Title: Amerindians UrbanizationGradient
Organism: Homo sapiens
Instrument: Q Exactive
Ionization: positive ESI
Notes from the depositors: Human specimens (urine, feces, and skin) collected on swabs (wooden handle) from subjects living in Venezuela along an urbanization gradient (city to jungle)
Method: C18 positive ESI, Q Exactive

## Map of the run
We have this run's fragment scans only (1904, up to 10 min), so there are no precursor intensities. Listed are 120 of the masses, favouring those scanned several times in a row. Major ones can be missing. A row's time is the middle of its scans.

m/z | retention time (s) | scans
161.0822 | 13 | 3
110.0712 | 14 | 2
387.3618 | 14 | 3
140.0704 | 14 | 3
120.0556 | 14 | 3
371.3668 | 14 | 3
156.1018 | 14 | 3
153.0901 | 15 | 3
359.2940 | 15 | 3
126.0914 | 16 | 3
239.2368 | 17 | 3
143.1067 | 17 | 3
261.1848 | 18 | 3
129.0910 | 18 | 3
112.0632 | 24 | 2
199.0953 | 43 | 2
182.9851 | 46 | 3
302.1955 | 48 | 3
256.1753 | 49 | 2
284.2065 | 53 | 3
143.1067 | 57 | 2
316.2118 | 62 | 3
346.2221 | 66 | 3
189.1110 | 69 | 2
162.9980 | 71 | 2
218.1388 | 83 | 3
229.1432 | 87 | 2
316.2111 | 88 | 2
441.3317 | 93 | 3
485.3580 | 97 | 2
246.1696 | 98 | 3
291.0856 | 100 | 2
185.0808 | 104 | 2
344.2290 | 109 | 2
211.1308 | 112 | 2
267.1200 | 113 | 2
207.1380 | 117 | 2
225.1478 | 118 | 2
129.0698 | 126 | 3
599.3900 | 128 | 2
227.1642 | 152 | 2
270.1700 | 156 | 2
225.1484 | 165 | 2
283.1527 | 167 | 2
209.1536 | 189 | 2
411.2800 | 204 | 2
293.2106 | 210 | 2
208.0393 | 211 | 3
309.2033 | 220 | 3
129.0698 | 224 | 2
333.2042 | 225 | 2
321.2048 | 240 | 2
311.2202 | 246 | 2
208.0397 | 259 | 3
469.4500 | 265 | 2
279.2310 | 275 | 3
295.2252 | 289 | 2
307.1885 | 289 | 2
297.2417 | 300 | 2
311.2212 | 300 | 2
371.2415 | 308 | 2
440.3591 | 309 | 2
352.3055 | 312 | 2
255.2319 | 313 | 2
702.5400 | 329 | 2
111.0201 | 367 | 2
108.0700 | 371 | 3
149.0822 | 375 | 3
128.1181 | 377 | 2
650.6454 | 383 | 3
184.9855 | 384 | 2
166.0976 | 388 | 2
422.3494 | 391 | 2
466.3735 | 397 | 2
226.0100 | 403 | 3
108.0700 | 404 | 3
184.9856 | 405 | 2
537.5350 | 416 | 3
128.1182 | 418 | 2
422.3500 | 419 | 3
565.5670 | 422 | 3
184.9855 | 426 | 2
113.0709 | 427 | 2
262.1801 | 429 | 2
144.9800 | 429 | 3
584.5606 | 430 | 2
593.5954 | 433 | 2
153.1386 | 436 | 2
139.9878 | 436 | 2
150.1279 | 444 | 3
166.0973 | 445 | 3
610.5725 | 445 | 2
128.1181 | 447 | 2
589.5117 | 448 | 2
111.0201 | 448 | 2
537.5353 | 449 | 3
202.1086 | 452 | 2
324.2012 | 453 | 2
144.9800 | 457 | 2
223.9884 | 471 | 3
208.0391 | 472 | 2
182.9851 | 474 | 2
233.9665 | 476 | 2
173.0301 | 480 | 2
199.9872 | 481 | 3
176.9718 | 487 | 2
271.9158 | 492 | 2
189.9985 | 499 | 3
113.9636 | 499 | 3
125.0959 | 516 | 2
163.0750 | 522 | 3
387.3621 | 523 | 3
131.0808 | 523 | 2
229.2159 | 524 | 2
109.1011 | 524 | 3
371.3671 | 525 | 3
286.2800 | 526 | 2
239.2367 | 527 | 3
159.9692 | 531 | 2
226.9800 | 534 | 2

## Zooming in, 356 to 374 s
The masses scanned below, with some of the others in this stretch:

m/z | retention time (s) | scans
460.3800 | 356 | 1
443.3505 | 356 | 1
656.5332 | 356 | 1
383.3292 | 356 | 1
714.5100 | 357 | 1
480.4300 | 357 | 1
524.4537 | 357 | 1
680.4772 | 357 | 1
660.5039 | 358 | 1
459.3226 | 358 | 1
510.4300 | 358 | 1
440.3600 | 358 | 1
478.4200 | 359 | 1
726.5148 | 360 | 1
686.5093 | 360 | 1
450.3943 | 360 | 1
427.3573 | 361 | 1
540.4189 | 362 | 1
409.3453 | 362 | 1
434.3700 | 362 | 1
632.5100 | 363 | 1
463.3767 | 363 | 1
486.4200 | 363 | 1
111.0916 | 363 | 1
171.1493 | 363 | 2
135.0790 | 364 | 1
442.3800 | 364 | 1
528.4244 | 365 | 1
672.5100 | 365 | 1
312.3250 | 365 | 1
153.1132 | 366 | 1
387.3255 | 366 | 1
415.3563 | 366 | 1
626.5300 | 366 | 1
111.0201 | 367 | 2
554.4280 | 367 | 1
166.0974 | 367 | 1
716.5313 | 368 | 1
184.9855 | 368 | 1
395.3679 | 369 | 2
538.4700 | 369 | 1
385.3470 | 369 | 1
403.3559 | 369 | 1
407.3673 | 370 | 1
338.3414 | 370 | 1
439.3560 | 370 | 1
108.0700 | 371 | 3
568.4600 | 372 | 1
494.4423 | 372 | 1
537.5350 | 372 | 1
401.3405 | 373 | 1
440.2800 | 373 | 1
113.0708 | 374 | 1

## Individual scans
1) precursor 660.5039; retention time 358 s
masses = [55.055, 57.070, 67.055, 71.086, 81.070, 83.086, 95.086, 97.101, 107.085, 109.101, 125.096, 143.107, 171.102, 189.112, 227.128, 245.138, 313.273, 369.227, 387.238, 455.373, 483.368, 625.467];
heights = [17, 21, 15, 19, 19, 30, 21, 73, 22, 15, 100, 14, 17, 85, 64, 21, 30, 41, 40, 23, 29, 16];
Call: Ion formula probably C36H70NO9+.
Peak assignments:
- 625.467 = C36H65O8+
- 483.368 = C28H51O6+
- 455.373 = C27H51O5+
- 387.238 = C20H35O7+
- 313.273 = C19H37O3+
- 245.138 = C12H21O5+
- 227.128 = C12H19O4+
- 189.112 = C9H17O4+
- 171.102 = C9H15O3+
- 143.107 = C8H15O2+
- 125.096 = C8H13O+
- 109.101 = C8H13+
- 107.085 = C8H11+
- 97.101 = C7H13+
- 95.086 = C7H11+
- 83.086 = C6H11+
- 81.070 = C6H9+
- 71.086 = C5H11+
- 67.055 = C5H7+
- 57.070 = C4H9+
- 55.055 = C4H7+

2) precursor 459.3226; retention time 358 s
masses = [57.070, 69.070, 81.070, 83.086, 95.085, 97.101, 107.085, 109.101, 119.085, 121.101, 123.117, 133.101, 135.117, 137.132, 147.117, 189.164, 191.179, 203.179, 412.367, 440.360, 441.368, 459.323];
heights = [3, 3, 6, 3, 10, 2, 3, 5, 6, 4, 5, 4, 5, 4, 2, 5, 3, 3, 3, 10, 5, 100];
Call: Ion formula probably C30H44NaO2+. Another ion of the same compound would help confirm this.
Peak assignments:
- 459.323 = C30H44NaO2+ precursor
- 203.179 = C15H23+
- 191.179 = C14H23+
- 189.164 = C14H21+
- 147.117 = C11H15+
- 137.132 = C10H17+
- 135.117 = C10H15+
- 133.101 = C10H13+
- 123.117 = C9H15+
- 119.085 = C9H11+
- 109.101 = C8H13+
- 107.085 = C8H11+
- 97.101 = C7H13+
- 95.085 = C7H11+
- 83.086 = C6H11+
- 81.070 = C6H9+
- 69.070 = C5H9+
- 57.070 = C4H9+

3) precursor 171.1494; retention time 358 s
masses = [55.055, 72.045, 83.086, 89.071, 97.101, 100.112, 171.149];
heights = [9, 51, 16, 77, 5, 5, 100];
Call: C9H19N2O+; most likely C9H18N2O as [M+H]+. No structure assigned.
Chance of each structure for C9H18N2O [M+H]+:
- 3-Cyclohexyl-1,1-dimethylurea, CN(C)C(=O)NC1CCCCC1 (0.28)
- none of these (0.72)
Peak assignments:
- 171.149 = C9H19N2O+ precursor
- 100.112 = C6H14N+
- 97.101 = C7H13+
- 89.071 = C3H9N2O+
- 83.086 = C6H11+
- 72.045 = C3H6NO+
- 55.055 = C4H7+

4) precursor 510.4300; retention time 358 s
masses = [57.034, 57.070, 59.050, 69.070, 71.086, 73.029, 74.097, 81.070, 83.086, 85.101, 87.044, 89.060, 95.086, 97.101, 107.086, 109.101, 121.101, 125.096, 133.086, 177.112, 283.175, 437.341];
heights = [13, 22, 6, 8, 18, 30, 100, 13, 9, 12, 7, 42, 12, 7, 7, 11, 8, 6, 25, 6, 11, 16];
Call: Low-mass fragments fit 109.101 C8H13+, 107.086 C8H11+, 97.101 C7H13+, 95.086 C7H11+, 89.060 C4H9O2+, 87.044 C4H7O2+, 85.101 C6H13+, 83.086 C6H11+, 81.070 C6H9+, 74.097 C4H12N+, 73.029 C3H5O2+, 71.086 C5H11+, 69.070 C5H9+, 59.050 C3H7O+, 57.070 C4H9+, 57.034 C3H5O+.

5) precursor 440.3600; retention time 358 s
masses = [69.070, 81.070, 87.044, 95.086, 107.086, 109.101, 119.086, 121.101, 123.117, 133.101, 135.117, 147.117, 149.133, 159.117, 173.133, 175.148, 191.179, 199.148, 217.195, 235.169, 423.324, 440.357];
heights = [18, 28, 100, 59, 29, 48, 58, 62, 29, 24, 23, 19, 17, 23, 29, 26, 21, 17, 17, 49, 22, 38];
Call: Low-mass fragments fit 173.133 C13H17+, 159.117 C12H15+, 149.133 C11H17+, 147.117 C11H15+, 135.117 C10H15+, 133.101 C10H13+, 123.117 C9H15+, 119.086 C9H11+, 109.101 C8H13+, 107.086 C8H11+, 95.086 C7H11+, 87.044 C4H7O2+, 81.070 C6H9+, 69.070 C5H9+.

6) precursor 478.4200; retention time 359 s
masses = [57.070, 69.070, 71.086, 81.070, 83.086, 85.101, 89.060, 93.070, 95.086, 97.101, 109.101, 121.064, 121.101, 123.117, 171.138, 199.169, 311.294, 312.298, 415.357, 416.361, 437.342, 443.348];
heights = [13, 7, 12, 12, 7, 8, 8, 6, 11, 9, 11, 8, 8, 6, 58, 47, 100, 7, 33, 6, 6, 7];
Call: Low-mass fragments fit 123.117 C9H15+, 109.101 C8H13+, 97.101 C7H13+, 95.086 C7H11+, 93.070 C7H9+, 89.060 C4H9O2+, 85.101 C6H13+, 83.086 C6H11+, 81.070 C6H9+, 71.086 C5H11+, 69.070 C5H9+, 57.070 C4H9+.

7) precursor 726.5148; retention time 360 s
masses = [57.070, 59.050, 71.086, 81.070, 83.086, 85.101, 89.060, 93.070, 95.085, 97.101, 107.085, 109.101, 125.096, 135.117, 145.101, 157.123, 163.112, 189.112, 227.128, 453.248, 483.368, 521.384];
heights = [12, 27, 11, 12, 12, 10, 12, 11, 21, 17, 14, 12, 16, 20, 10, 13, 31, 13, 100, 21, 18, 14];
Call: C40H72NO10+; most likely C40H68O10 as [M+NH4]+. No structure assigned.
Peak assignments:
- 521.384 = C31H53O6+
- 483.368 = C28H51O6+
- 453.248 = C24H37O8+
- 227.128 = C12H19O4+
- 189.112 = C9H17O4+
- 163.112 = C11H15O+
- 157.123 = C9H17O2+
- 145.101 = C11H13+
- 135.117 = C10H15+
- 125.096 = C8H13O+
- 109.101 = C8H13+
- 107.085 = C8H11+
- 97.101 = C7H13+
- 95.085 = C7H11+
- 93.070 = C7H9+
- 85.101 = C6H13+
- 83.086 = C6H11+
- 81.070 = C6H9+
- 71.086 = C5H11+
- 59.050 = C3H7O+
- 57.070 = C4H9+

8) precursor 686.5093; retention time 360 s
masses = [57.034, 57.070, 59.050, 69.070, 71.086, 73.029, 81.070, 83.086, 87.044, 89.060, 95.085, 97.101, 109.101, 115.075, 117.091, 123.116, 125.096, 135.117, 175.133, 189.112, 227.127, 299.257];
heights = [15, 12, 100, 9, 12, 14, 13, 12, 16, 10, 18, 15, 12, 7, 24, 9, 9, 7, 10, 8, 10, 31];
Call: Formula candidates: C38H73NO7P+ 0.53. If right, neutral C38H72NO7P, [M+H]+. Under C38H73NO7P+: peaks explained: 299.257 C18H35O3+, 227.127 C12H19O4+, 189.112 C9H17O4+, 175.133 C9H19O3+, 135.117 C10H15+, 125.096 C8H13O+, 123.116 C9H15+, 117.091 C6H13O2+, 115.075 C6H11O2+, 109.101 C8H13+, 97.101 C7H13+, 95.085 C7H11+, 87.044 C4H7O2+, 83.086 C6H11+, 81.070 C6H9+, 73.029 C3H5O2+, 71.086 C5H11+, 69.070 C5H9+, 59.050 C3H7O+, 57.070 C4H9+, 57.034 C3H5O+.

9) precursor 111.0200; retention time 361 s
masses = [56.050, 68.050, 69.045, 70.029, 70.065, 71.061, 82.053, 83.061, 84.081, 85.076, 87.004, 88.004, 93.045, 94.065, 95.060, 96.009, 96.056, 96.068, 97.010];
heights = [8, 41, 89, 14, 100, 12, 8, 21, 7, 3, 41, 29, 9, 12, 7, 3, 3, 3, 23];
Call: Unassigned.

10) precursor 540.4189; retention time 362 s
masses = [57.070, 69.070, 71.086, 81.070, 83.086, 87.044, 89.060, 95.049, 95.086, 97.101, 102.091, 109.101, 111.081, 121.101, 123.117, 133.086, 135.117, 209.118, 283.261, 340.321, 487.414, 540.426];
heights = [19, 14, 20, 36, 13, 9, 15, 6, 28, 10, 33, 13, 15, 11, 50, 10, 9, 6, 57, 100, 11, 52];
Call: Low-mass fragments fit 135.117 C10H15+, 123.117 C9H15+, 109.101 C8H13+, 97.101 C7H13+, 95.086 C7H11+, 89.060 C4H9O2+, 87.044 C4H7O2+, 83.086 C6H11+, 81.070 C6H9+, 71.086 C5H11+, 69.070 C5H9+, 57.070 C4H9+.

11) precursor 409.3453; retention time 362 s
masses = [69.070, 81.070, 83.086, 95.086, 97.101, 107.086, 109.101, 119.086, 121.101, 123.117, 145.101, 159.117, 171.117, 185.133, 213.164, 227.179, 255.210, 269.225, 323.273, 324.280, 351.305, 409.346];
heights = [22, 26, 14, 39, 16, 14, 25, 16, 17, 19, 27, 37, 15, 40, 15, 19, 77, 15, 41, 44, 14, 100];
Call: Ion formula probably C29H45O+.
Peak assignments:
- 409.346 = C29H45O+ precursor
- 351.305 = C26H39+
- 324.280 = C24H36+•
- 323.273 = C24H35+
- 269.225 = C20H29+
- 255.210 = C19H27+
- 227.179 = C17H23+
- 213.164 = C16H21+
- 185.133 = C14H17+
- 171.117 = C13H15+
- 159.117 = C12H15+
- 145.101 = C11H13+
- 123.117 = C9H15+
- 119.086 = C9H11+
- 109.101 = C8H13+
- 107.086 = C8H11+
- 97.101 = C7H13+
- 95.086 = C7H11+
- 83.086 = C6H11+
- 81.070 = C6H9+
- 69.070 = C5H9+

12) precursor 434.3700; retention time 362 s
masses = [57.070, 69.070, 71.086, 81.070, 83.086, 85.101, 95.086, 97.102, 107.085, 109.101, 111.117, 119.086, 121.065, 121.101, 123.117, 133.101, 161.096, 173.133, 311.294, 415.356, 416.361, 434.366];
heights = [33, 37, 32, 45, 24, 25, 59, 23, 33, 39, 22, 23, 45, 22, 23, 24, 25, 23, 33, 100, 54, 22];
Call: Precursor loses H2O to 416.361. Low-mass fragments fit 173.133 C13H17+, 133.101 C10H13+, 123.117 C9H15+, 119.086 C9H11+, 111.117 C8H15+, 109.101 C8H13+, 107.085 C8H11+, 97.102 C7H13+, 95.086 C7H11+, 85.101 C6H13+, 83.086 C6H11+, 81.070 C6H9+, 71.086 C5H11+, 69.070 C5H9+, 57.070 C4H9+.

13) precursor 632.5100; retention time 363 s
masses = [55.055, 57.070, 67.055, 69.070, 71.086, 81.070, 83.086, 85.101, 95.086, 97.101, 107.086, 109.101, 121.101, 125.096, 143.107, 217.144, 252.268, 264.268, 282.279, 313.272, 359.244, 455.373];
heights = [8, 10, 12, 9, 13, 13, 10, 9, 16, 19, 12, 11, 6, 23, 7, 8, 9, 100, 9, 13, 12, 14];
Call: Ion formula C35H70NO8+; adduct and structure open. This scan alone may not settle the call.
Peak assignments:
- 455.373 = C27H51O5+
- 359.244 = C19H35O6+
- 313.272 = C19H37O3+
- 282.279 = C18H36NO+
- 264.268 = C18H34N+
- 252.268 = C17H34N+
- 217.144 = C11H21O4+
- 143.107 = C8H15O2+
- 125.096 = C8H13O+
- 109.101 = C8H13+
- 107.086 = C8H11+
- 97.101 = C7H13+
- 95.086 = C7H11+
- 85.101 = C6H13+
- 83.086 = C6H11+
- 81.070 = C6H9+
- 71.086 = C5H11+
- 69.070 = C5H9+
- 67.055 = C5H7+
- 57.070 = C4H9+
- 55.055 = C4H7+

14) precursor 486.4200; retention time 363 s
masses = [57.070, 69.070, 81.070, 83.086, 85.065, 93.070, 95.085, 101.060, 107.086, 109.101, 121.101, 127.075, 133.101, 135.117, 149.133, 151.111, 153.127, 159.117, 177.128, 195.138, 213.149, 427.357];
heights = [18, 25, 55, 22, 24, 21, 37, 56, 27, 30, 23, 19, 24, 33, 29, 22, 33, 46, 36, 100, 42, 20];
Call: Low-mass fragments fit 159.117 C12H15+, 149.133 C11H17+, 135.117 C10H15+, 133.101 C10H13+, 109.101 C8H13+, 107.086 C8H11+, 95.085 C7H11+, 93.070 C7H9+, 83.086 C6H11+, 81.070 C6H9+, 69.070 C5H9+, 57.070 C4H9+.

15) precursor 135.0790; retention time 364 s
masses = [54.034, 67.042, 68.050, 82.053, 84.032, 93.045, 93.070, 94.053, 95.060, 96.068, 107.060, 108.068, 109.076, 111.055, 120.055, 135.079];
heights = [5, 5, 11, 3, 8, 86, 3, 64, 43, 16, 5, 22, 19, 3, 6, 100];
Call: Precursor loses HCN to 108.068. Low-mass fragments fit 107.060 C6H7N2+, 95.060 C5H7N2+, 93.045 C5H5N2+, 68.050 C4H6N+.

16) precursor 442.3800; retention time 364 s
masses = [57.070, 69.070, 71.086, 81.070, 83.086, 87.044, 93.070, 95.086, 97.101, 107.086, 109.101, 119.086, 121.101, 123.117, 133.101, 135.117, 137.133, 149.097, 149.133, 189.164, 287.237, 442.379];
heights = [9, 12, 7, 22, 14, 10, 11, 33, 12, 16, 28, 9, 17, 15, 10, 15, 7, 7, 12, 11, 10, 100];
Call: Low-mass fragments fit 149.133 C11H17+, 149.097 C10H13O+, 137.133 C10H17+, 135.117 C10H15+, 133.101 C10H13+, 123.117 C9H15+, 119.086 C9H11+, 109.101 C8H13+, 107.086 C8H11+, 97.101 C7H13+, 95.086 C7H11+, 93.070 C7H9+, 87.044 C4H7O2+, 83.086 C6H11+, 81.070 C6H9+, 71.086 C5H11+, 69.070 C5H9+, 57.070 C4H9+. Formula candidates: C26H53NO2P+ 0.18.

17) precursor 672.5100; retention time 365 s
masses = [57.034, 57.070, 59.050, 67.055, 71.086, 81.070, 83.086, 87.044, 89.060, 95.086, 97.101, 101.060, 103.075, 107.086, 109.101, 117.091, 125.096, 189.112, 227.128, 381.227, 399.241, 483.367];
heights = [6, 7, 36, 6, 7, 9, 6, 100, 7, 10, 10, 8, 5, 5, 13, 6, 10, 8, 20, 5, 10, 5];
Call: Low-mass fragments fit 109.101 C8H13+, 107.086 C8H11+, 97.101 C7H13+, 95.086 C7H11+, 89.060 C4H9O2+, 87.044 C4H7O2+, 83.086 C6H11+, 81.070 C6H9+, 71.086 C5H11+, 67.055 C5H7+, 59.050 C3H7O+, 57.070 C4H9+, 57.034 C3H5O+.

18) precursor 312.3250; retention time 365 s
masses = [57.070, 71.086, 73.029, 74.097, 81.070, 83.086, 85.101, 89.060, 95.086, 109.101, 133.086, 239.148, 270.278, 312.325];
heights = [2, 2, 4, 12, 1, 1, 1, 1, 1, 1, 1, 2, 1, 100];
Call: Ion formula C20H42NO+; adduct and structure open. This scan alone may not settle the call.
Peak assignments:
- 312.325 = C20H42NO+ precursor
- 270.278 = C17H36NO+
- 109.101 = C8H13+
- 95.086 = C7H11+
- 85.101 = C6H13+
- 83.086 = C6H11+
- 81.070 = C6H9+
- 74.097 = C4H12N+
- 71.086 = C5H11+
- 57.070 = C4H9+

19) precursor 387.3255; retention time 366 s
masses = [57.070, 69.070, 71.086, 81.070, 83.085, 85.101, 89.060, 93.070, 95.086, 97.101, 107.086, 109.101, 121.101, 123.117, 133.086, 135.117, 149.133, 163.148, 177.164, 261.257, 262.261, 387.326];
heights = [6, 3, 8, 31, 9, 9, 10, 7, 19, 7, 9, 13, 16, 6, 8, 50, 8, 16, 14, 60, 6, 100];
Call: Ion formula probably C26H43O2+.
Peak assignments:
- 387.326 = C26H43O2+ precursor
- 261.257 = C19H33+
- 177.164 = C13H21+
- 163.148 = C12H19+
- 149.133 = C11H17+
- 135.117 = C10H15+
- 123.117 = C9H15+
- 109.101 = C8H13+
- 107.086 = C8H11+
- 97.101 = C7H13+
- 95.086 = C7H11+
- 93.070 = C7H9+
- 85.101 = C6H13+
- 83.085 = C6H11+
- 81.070 = C6H9+
- 71.086 = C5H11+
- 69.070 = C5H9+
- 57.070 = C4H9+

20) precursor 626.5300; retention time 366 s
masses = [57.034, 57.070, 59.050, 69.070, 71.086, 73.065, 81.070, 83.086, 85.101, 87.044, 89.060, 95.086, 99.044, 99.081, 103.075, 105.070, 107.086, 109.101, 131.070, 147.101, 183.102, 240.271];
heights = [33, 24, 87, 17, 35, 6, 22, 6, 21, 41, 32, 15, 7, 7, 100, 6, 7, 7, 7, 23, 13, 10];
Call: Low-mass fragments fit 109.101 C8H13+, 107.086 C8H11+, 105.070 C8H9+, 95.086 C7H11+, 89.060 C4H9O2+, 87.044 C4H7O2+, 85.101 C6H13+, 83.086 C6H11+, 81.070 C6H9+, 71.086 C5H11+, 69.070 C5H9+, 59.050 C3H7O+, 57.070 C4H9+, 57.034 C3H5O+.

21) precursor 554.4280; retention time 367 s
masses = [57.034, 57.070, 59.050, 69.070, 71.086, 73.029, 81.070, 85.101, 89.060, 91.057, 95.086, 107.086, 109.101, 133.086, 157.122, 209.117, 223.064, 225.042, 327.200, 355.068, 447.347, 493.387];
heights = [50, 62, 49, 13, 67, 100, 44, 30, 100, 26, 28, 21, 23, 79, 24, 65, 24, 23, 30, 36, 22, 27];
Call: Low-mass fragments fit 109.101 C8H13+, 107.086 C8H11+, 95.086 C7H11+, 89.060 C4H9O2+, 85.101 C6H13+, 81.070 C6H9+, 73.029 C3H5O2+, 71.086 C5H11+, 69.070 C5H9+, 59.050 C3H7O+, 57.070 C4H9+, 57.034 C3H5O+.

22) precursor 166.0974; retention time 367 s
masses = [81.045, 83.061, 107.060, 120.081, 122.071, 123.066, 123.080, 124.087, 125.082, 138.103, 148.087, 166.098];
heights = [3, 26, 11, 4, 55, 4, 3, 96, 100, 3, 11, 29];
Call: C8H12N3O+; most likely C8H11N3O as [M+H]+. No structure assigned.
Chance of each structure for C8H11N3O [M+H]+:
- N-[(2-methylpyrimidin-4-yl)methyl]acetamide, CC(=O)NCc1ccnc(C)n1 (0.05)
- CC(=O)Cc1cnc(C)nc1N (in silico) (0.05)
- Cc1ncc(CCC=O)c(N)n1 (in silico) (0.03)
- none of these (0.87)
Peak assignments:
- 166.098 = C8H12N3O+ precursor
- 148.087 = C8H10N3+
- 124.087 = C6H10N3+
- 122.071 = C6H8N3+
- 107.060 = C6H7N2+
- 83.061 = C4H7N2+

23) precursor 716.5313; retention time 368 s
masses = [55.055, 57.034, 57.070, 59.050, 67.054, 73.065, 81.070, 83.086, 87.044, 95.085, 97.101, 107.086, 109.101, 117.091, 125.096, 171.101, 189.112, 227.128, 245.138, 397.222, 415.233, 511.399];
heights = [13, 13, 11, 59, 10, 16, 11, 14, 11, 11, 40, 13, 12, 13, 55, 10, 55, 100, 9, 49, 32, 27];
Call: Ion formula probably C39H74NO10+.
Peak assignments:
- 511.399 = C30H55O6+
- 415.233 = C21H35O8+
- 245.138 = C12H21O5+
- 227.128 = C12H19O4+
- 189.112 = C9H17O4+
- 171.101 = C9H15O3+
- 125.096 = C8H13O+
- 117.091 = C6H13O2+
- 109.101 = C8H13+
- 107.086 = C8H11+
- 97.101 = C7H13+
- 95.085 = C7H11+
- 87.044 = C4H7O2+
- 83.086 = C6H11+
- 81.070 = C6H9+
- 73.065 = C4H9O+
- 67.054 = C5H7+
- 59.050 = C3H7O+
- 57.070 = C4H9+
- 57.034 = C3H5O+
- 55.055 = C4H7+

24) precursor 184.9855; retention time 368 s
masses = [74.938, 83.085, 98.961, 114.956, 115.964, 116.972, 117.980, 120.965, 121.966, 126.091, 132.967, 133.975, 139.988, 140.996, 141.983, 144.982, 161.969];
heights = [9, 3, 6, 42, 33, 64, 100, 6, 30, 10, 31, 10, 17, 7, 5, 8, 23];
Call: Likely inorganic or metal-containing ion.

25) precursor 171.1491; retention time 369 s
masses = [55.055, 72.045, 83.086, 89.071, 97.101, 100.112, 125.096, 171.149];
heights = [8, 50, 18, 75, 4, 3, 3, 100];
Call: C9H19N2O+; most likely C9H18N2O as [M+H]+. No structure assigned.
Chance of each structure for C9H18N2O [M+H]+:
- 3-Cyclohexyl-1,1-dimethylurea, CN(C)C(=O)NC1CCCCC1 (0.28)
- none of these (0.72)
Peak assignments:
- 171.149 = C9H19N2O+ precursor
- 125.096 = C8H13O+
- 100.112 = C6H14N+
- 97.101 = C7H13+
- 89.071 = C3H9N2O+
- 83.086 = C6H11+
- 72.045 = C3H6NO+
- 55.055 = C4H7+

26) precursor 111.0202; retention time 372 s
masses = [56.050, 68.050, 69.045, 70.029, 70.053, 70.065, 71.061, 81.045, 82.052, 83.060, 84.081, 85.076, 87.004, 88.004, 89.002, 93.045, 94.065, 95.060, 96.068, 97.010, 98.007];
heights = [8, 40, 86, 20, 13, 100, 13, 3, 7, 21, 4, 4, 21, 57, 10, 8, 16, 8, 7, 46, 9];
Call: Not annotated.

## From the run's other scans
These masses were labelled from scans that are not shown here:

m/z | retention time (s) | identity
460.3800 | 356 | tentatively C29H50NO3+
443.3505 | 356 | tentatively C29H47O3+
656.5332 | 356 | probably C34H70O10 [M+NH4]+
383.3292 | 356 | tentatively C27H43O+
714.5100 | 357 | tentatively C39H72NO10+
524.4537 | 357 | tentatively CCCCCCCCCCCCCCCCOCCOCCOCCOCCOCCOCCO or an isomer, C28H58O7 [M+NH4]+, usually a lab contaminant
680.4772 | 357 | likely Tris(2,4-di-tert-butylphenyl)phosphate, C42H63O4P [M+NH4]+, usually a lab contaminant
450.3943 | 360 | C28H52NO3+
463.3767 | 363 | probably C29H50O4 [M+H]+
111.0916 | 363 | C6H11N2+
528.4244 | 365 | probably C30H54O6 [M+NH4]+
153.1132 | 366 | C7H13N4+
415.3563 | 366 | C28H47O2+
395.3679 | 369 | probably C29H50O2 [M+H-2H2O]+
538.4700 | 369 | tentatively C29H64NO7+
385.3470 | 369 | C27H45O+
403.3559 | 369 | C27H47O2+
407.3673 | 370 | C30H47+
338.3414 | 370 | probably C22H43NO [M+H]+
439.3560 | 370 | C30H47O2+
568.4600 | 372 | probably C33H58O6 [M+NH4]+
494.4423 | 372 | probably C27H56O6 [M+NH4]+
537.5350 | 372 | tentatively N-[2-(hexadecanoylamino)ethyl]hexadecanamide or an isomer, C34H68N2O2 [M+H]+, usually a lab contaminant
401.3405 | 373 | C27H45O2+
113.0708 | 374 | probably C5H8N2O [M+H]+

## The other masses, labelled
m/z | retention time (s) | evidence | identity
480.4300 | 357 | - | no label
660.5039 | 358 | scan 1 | tentatively C36H70NO9+
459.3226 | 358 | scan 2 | tentatively C30H44NaO2+
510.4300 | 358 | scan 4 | no label
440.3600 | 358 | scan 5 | no label
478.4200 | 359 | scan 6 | no label
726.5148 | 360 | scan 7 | probably C40H68O10 [M+NH4]+
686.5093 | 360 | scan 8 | no label
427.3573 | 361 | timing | probably [M+H-2H2O]+ of the molecule that gives 463.3767 (C29H50O4)
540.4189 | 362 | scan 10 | no label
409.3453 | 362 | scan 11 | tentatively C29H45O+
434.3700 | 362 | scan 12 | no label
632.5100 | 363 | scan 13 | probably C35H70NO8+
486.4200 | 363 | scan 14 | no label
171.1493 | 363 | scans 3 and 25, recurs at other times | probably C9H18N2O [M+H]+ (perhaps background, or a peak's tail)
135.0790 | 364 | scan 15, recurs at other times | no label (perhaps background, or a peak's tail)
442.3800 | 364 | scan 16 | no label
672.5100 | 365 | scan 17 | no label
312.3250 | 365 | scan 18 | probably C20H42NO+
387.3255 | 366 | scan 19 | tentatively C26H43O2+
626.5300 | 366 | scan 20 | no label
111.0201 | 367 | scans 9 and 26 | no label
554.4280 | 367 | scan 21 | no label
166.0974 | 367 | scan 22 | probably C8H11N3O [M+H]+
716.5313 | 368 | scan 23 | tentatively C39H74NO10+
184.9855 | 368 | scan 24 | probably an inorganic or metal-containing ion
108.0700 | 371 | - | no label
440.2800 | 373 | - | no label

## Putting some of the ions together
- At 363 s, 2 masses probably come from one molecule, C29H50O4: 463.3767 [M+H]+ and 427.3573 [M+H-2H2O]+.